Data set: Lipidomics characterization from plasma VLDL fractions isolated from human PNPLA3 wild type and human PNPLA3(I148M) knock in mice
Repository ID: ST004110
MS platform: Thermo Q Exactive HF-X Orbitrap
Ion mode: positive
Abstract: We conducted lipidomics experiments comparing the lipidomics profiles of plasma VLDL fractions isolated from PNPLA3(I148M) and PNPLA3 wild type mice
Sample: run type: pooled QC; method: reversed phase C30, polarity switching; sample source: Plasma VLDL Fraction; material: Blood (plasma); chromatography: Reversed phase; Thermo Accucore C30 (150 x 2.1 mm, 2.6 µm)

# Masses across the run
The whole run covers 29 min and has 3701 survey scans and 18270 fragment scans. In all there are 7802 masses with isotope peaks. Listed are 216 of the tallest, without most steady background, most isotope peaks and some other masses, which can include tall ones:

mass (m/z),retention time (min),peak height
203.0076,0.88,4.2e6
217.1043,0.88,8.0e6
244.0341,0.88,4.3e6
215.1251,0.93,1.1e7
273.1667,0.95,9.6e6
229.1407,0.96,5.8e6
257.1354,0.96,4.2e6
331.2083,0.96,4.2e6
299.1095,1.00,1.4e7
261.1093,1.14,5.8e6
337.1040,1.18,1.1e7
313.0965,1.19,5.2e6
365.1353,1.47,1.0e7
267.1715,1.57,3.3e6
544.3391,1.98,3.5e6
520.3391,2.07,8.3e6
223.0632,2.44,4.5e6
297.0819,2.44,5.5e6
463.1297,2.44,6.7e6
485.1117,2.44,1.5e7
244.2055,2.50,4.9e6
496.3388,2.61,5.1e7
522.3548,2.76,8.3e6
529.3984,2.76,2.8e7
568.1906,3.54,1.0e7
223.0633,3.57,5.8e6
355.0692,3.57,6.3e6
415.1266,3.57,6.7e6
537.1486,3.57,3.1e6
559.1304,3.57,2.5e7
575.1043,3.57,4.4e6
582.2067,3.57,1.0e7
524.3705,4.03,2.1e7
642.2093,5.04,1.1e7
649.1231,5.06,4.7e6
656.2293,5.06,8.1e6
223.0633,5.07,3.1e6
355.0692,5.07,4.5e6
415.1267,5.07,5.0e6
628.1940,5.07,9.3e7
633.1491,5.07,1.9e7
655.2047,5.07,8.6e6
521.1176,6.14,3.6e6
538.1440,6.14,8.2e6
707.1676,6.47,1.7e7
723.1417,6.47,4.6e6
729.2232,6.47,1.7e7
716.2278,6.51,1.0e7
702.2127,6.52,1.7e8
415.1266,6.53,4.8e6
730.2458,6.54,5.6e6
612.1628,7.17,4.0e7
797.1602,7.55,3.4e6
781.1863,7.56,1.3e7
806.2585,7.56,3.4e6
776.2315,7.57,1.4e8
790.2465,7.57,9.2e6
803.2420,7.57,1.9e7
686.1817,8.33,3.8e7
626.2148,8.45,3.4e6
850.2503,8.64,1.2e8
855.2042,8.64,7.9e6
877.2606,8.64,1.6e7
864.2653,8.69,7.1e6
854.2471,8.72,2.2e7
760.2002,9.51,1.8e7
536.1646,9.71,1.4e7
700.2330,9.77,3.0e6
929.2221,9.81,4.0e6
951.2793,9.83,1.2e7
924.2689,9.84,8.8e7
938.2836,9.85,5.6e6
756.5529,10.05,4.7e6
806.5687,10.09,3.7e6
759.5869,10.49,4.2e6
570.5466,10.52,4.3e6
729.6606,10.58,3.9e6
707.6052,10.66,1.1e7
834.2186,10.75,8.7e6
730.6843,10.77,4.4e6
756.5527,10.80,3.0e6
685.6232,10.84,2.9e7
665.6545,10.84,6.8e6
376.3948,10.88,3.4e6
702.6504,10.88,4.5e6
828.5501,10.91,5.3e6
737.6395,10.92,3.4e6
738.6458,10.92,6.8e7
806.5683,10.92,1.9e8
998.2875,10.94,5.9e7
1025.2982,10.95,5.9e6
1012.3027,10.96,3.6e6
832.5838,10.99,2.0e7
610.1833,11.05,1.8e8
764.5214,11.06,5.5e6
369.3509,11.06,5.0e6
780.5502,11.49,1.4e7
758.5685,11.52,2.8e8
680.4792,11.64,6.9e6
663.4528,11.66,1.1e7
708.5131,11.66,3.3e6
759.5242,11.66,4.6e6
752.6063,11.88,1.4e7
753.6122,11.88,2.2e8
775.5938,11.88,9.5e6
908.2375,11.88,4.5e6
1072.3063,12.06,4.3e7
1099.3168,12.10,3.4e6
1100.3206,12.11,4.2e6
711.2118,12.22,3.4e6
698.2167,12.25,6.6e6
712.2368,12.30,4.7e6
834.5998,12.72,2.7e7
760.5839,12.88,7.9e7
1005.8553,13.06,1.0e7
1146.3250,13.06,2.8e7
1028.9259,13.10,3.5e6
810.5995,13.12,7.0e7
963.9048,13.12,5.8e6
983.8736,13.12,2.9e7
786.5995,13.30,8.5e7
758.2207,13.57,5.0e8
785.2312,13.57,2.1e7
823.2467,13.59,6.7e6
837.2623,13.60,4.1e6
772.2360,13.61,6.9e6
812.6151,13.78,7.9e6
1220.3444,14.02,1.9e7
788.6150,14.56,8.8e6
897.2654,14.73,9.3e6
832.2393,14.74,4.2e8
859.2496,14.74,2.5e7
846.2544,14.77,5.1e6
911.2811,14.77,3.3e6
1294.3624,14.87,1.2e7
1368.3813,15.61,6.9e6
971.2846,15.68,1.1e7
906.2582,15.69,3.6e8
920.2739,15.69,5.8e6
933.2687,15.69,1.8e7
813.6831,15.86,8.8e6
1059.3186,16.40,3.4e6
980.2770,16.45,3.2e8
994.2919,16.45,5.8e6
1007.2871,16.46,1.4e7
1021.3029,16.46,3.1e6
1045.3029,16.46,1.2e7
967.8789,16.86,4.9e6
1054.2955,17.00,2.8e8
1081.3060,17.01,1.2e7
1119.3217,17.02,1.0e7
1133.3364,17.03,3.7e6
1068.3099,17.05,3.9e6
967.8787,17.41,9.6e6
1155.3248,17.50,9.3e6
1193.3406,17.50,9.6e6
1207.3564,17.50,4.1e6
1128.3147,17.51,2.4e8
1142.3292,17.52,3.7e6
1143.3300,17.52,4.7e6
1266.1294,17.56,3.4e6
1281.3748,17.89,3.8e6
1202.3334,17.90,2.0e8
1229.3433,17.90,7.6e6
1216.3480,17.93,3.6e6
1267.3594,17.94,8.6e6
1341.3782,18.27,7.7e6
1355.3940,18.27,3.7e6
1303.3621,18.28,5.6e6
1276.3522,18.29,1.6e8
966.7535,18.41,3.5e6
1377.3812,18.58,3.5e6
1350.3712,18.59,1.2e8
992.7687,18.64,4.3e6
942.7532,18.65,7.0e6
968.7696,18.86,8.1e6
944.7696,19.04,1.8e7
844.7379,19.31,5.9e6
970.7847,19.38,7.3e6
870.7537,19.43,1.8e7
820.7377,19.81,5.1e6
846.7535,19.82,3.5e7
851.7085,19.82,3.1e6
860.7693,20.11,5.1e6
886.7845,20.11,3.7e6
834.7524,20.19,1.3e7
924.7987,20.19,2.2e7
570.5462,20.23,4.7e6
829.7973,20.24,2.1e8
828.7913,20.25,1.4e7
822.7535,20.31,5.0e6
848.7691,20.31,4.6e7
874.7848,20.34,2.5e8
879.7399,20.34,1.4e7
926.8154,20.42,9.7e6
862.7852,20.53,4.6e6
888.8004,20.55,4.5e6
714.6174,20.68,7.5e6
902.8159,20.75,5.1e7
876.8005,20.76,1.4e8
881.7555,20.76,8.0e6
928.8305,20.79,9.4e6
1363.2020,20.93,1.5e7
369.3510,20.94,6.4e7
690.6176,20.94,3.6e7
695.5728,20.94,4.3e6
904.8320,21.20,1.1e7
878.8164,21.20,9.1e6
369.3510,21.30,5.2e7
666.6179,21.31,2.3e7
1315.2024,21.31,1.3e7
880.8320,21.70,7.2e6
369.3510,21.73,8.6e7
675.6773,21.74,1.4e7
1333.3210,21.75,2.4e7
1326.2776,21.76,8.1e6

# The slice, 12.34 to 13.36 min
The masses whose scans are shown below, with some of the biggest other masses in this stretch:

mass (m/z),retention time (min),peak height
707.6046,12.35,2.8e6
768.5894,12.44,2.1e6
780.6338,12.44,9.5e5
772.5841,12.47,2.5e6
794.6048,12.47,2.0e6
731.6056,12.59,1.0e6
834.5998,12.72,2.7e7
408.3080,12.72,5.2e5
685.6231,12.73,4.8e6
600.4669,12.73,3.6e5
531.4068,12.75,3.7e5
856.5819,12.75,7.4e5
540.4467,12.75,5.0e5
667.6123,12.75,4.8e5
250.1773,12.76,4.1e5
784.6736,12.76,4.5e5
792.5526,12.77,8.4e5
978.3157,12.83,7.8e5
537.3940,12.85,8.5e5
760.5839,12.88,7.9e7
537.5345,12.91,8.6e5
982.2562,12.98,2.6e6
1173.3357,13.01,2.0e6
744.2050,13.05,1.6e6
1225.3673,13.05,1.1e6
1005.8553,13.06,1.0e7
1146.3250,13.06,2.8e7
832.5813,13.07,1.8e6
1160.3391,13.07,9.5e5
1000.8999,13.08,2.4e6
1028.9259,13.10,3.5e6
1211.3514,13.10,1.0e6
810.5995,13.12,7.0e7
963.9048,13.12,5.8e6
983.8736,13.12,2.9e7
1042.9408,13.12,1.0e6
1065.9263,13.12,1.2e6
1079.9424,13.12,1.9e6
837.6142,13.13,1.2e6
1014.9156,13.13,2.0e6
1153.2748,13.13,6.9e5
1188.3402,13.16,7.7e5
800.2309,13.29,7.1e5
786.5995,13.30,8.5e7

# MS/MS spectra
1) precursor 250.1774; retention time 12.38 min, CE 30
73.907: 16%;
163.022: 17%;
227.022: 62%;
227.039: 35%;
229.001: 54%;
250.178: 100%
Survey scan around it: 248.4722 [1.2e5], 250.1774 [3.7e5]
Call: Ion formula C13H25NNaO2+; adduct and structure open. This ion alone may not settle the call. Much of the strong signal is not assigned to this ion.

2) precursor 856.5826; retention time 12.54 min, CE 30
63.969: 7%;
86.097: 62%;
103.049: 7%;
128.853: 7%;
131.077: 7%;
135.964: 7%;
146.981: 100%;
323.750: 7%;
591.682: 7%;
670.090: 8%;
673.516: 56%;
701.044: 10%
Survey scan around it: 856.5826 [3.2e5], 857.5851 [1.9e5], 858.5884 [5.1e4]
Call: Probably PC 40:6, C48H84NO8P, as [M+Na]+.
Peak formulas, by exact mass: 146.981 C2H5NaO4P+ | 86.097 C5H12N+

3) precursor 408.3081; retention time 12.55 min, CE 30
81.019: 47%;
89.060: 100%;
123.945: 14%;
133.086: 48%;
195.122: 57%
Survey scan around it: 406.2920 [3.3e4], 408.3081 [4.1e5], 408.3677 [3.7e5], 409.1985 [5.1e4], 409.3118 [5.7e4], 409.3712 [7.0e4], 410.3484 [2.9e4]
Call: Small ions: 133.086 C6H13O3+, 89.060 C4H9O2+.

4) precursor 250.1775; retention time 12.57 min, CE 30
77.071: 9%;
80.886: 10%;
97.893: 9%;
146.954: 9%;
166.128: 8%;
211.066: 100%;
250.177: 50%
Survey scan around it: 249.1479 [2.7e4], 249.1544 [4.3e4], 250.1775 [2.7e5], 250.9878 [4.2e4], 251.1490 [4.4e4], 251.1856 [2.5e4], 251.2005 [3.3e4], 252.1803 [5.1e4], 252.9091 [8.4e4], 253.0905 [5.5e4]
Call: Ion formula C13H25NNaO2+; adduct and structure open. This ion alone may not settle the call. Much of the strong signal is not assigned to this ion.

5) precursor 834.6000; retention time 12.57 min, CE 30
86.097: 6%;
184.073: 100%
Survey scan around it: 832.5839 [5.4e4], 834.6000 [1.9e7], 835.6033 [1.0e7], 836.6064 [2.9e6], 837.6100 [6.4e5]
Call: Appears at about the same time as scan 2, and together they fit one molecule, C48H84NO8P, as [M+Na]+ there and [M+H]+ here. Lipid PC 40:6 (C48H84NO8P, [M+H]+); chains and positions are not fixed.
Peak formulas, by exact mass: 184.073 C5H15NO4P+ | 86.097 C5H12N+

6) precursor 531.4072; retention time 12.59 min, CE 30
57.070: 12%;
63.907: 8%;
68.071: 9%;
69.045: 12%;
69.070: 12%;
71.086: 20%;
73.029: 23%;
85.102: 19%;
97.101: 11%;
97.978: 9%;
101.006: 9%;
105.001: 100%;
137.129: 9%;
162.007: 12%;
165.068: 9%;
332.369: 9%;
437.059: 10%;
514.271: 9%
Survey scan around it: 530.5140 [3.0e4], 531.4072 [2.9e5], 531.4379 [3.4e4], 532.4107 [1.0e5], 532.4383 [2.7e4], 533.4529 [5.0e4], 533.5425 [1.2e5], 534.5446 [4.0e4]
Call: C30H59O5S+; most likely C30H58O5S as [M+H]+. No structure assigned.
Peak formulas, by exact mass: 105.001 C3H5O2S+ | 101.006 C4H5OS+ | 97.101 C7H13+ | 85.102 C6H13+ | 73.029 C3H5O2+ | 71.086 C5H11+ | 69.070 C5H9+ | 57.070 C4H9+
Chance of each structure for C30H58O5S [M+H]+: Didodecyl 3,3'-sulphinylbispropionate, CCCCCCCCCCCCOC(=O)CC[S+]([O-])CCC(=O)OCCCCCCCCCCCC, p=46% | dibutyl 2-(1-hexadecoxyethylsulfanyl)butanedioate, CCCCCCCCCCCCCCCCOC(C)SC(CC(=O)OCCCC)C(=O)OCCCC, p=3% | something else, p=51%

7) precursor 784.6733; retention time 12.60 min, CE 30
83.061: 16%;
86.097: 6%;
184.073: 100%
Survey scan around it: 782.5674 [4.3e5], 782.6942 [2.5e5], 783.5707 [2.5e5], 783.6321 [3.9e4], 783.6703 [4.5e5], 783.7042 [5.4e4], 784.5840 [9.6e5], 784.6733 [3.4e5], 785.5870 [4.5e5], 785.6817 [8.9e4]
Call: Small ions: 86.097 C5H12N+, 83.061 C4H7N2+. The spectrum may be mixed.

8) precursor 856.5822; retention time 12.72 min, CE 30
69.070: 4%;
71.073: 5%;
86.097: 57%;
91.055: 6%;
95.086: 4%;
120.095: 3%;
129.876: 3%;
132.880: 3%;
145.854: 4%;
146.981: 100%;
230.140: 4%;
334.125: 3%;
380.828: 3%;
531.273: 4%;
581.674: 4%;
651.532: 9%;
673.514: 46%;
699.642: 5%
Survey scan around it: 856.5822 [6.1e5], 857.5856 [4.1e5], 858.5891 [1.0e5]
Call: Probably PC 40:6, C48H84NO8P, as [M+Na]+.
Peak formulas, by exact mass: 673.514 C36H75NaO7P+ (loss of C12H9NO) | 146.981 C2H5NaO4P+ | 95.086 C7H11+ | 91.055 C7H7+ | 86.097 C5H12N+

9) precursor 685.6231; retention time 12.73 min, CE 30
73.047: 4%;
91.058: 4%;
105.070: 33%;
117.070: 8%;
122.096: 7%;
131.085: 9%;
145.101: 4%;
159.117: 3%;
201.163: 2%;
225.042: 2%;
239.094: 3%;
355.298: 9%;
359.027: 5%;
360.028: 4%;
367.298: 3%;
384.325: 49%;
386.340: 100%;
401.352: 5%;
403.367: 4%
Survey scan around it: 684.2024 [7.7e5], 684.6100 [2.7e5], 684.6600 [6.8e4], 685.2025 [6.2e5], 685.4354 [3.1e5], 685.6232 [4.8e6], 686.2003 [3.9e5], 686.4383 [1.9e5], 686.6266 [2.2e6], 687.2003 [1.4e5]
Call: Ion formula probably C44H81N2O3+.

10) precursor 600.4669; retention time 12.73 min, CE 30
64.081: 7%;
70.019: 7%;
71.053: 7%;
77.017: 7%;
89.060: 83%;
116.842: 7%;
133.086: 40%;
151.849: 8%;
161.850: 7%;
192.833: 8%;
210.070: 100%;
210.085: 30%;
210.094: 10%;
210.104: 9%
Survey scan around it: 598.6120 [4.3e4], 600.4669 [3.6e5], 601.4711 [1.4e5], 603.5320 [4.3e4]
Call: Ion formula C30H66NO10+; adduct and structure open. A better scan would help confirm this. Much of the strong signal is not assigned to this ion.

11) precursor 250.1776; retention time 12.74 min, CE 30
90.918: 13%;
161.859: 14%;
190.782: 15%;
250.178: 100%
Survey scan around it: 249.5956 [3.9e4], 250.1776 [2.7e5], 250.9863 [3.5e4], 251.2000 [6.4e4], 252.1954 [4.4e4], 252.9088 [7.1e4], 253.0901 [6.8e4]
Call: Ion formula C13H25NNaO2+; adduct and structure open. This ion alone may not settle the call.

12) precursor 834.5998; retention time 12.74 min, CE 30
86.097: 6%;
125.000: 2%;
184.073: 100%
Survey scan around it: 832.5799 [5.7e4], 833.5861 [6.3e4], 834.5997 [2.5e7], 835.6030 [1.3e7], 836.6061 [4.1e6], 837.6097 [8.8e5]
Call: This mass peaks at the same time as that of scan 2, and together they fit one molecule, C48H84NO8P, as [M+Na]+ there and [M+H]+ here. phosphatidylcholine; PC 40:6; C48H84NO8P; [M+H]+.
Peak formulas, by exact mass: 184.073 C5H15NO4P+ | 86.097 C5H12N+

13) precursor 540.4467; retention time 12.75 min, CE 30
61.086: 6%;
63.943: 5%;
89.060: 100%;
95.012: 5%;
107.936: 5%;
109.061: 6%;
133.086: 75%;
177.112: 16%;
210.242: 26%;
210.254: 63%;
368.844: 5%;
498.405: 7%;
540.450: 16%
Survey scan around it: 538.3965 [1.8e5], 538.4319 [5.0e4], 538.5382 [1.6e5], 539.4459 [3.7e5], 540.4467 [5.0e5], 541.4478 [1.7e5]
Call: Ion formula probably C28H62NO8+. The call may need more than this one scan.
Peak formulas, by exact mass: 540.450 C28H62NO8+ precursor | 95.012 C5H3O2+
Chance of each structure for C28H58O8 [M+NH4]+: Poly THF n7, OCCCCOCCCCOCCCCOCCCCOCCCCOCCCCOCCCCO, p=16% | something else, p=84%

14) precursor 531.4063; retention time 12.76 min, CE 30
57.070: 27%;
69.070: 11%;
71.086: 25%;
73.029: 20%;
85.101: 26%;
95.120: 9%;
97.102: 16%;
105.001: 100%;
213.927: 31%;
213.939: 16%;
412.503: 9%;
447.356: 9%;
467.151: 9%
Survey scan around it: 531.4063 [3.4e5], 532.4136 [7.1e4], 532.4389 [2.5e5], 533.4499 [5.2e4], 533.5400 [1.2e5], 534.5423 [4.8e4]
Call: [M+H]+ of C30H58O5S; probably CCCCCCCCCCCCOC(=O)CCSCCC(=O)OCCCCCCC(O)CCCCC or a near isomer. Likely class: Carboxylic acids and derivatives.
Peak formulas, by exact mass: 105.001 C3H5O2S+ | 97.102 C7H13+ | 85.101 C6H13+ | 73.029 C3H5O2+ | 71.086 C5H11+ | 69.070 C5H9+ | 57.070 C4H9+

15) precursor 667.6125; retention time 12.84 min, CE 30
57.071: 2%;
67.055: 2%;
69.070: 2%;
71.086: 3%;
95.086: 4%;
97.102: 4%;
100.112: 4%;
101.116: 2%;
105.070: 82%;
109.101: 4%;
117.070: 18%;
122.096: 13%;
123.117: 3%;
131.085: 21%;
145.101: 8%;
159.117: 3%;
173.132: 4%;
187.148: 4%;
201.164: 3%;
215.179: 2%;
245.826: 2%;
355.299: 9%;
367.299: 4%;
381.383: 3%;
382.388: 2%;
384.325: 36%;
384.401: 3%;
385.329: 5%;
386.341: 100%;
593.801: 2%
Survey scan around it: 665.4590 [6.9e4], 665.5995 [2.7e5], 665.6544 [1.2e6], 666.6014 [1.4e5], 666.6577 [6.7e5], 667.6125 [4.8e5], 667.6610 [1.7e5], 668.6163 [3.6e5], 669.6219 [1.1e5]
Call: Small ions: 145.101 C11H13+, 131.085 C10H11+, 122.096 C8H12N+, 117.070 C9H9+, 105.070 C8H9+.

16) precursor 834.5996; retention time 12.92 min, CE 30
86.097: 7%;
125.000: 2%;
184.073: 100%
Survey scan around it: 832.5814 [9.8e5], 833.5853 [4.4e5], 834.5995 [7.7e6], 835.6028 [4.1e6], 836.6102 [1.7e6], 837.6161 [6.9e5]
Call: This mass peaks at the same time as that of scan 2, and the two masses fit one molecule, C48H84NO8P, as [M+Na]+ there and [M+H]+ here. Lipid PC 40:6 (C48H84NO8P, [M+H]+); chains and positions are not fixed.
Peak formulas, by exact mass: 184.073 C5H15NO4P+ | 86.097 C5H12N+

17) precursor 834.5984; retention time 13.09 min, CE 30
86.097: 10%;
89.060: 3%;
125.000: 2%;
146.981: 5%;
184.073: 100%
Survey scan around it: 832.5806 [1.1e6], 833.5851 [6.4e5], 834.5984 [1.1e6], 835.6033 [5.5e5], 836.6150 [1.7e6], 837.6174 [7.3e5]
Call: This mass peaks at the same time as that of scan 2, and the two masses fit one molecule, C48H84NO8P, as [M+Na]+ there and [M+H]+ here. Lipid PC 40:6 (C48H84NO8P, [M+H]+); chains and positions are not fixed.
Peak formulas, by exact mass: 184.073 C5H15NO4P+ | 86.097 C5H12N+

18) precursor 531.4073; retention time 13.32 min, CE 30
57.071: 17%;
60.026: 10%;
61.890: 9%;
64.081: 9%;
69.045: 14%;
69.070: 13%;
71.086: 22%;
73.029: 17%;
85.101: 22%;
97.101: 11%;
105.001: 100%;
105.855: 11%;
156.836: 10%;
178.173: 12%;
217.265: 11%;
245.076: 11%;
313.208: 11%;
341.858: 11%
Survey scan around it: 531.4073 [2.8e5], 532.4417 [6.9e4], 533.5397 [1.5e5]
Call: C30H59O5S+; most likely C30H58O5S as [M+H]+. No structure assigned.
Peak formulas, by exact mass: 105.001 C3H5O2S+ | 97.101 C7H13+ | 85.101 C6H13+ | 73.029 C3H5O2+ | 71.086 C5H11+ | 69.070 C5H9+ | 57.071 C4H9+
Chance of each structure for C30H58O5S [M+H]+: Didodecyl 3,3'-sulphinylbispropionate, CCCCCCCCCCCCOC(=O)CC[S+]([O-])CCC(=O)OCCCCCCCCCCCC, p=46% | something else, p=54%

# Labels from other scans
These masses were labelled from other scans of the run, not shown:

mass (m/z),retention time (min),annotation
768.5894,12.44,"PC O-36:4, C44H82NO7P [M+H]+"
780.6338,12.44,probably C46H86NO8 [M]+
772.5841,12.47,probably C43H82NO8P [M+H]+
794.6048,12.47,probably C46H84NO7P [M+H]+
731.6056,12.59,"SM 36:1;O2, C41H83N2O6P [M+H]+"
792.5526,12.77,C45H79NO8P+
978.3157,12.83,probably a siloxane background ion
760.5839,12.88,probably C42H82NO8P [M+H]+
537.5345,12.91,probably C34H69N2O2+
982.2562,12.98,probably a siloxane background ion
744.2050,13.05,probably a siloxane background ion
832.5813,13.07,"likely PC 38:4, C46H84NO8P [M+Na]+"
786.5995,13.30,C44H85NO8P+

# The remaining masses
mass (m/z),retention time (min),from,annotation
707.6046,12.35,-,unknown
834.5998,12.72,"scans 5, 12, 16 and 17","PC 40:6, C48H84NO8P [M+H]+"
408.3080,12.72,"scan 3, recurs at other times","unknown (perhaps background, or a peak's tail)"
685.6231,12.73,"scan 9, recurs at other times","tentatively C44H81N2O3+ (perhaps background, or a peak's tail)"
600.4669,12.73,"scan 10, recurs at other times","probably C30H66NO10+ (the spectrum may be mixed) (perhaps background, or a peak's tail)"
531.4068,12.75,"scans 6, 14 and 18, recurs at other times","likely CCCCCCCCCCCCOC(=O)CCSCCC(=O)OCCCCCCC(O)CCCCC or an isomer, C30H58O5S [M+H]+, usually a lab contaminant (perhaps background, or a peak's tail)"
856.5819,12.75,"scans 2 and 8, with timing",probably [M+Na]+ of the molecule that gives 834.5998 (PC 40:6)
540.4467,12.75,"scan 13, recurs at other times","tentatively C28H62NO8+ (perhaps background, or a peak's tail)"
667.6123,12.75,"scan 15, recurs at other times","unknown (perhaps background, or a peak's tail)"
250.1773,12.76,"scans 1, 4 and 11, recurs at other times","probably C13H25NNaO2+ (the spectrum may be mixed) (perhaps background, or a peak's tail)"
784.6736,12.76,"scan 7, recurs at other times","unknown (perhaps background, or a peak's tail)"
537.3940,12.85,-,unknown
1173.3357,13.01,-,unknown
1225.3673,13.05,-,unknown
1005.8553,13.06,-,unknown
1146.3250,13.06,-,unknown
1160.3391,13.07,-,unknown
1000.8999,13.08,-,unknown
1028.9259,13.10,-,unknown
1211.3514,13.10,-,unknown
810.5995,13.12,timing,probably [M+H]+ of the molecule that gives 832.5813 (likely PC 38:4)
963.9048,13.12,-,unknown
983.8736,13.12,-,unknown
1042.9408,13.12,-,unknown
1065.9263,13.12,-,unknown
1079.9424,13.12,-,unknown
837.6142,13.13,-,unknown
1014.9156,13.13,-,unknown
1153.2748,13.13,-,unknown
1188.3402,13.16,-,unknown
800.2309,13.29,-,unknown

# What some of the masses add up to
- At 12.72 min, 2 masses probably come from one molecule, PC 40:6 (C48H84NO8P): 834.5998 [M+H]+ and 856.5819 [M+Na]+.
- At 13.07 min, 2 masses probably come from one molecule, likely PC 38:4 (C46H84NO8P): 832.5813 [M+Na]+ and 810.5995 [M+H]+.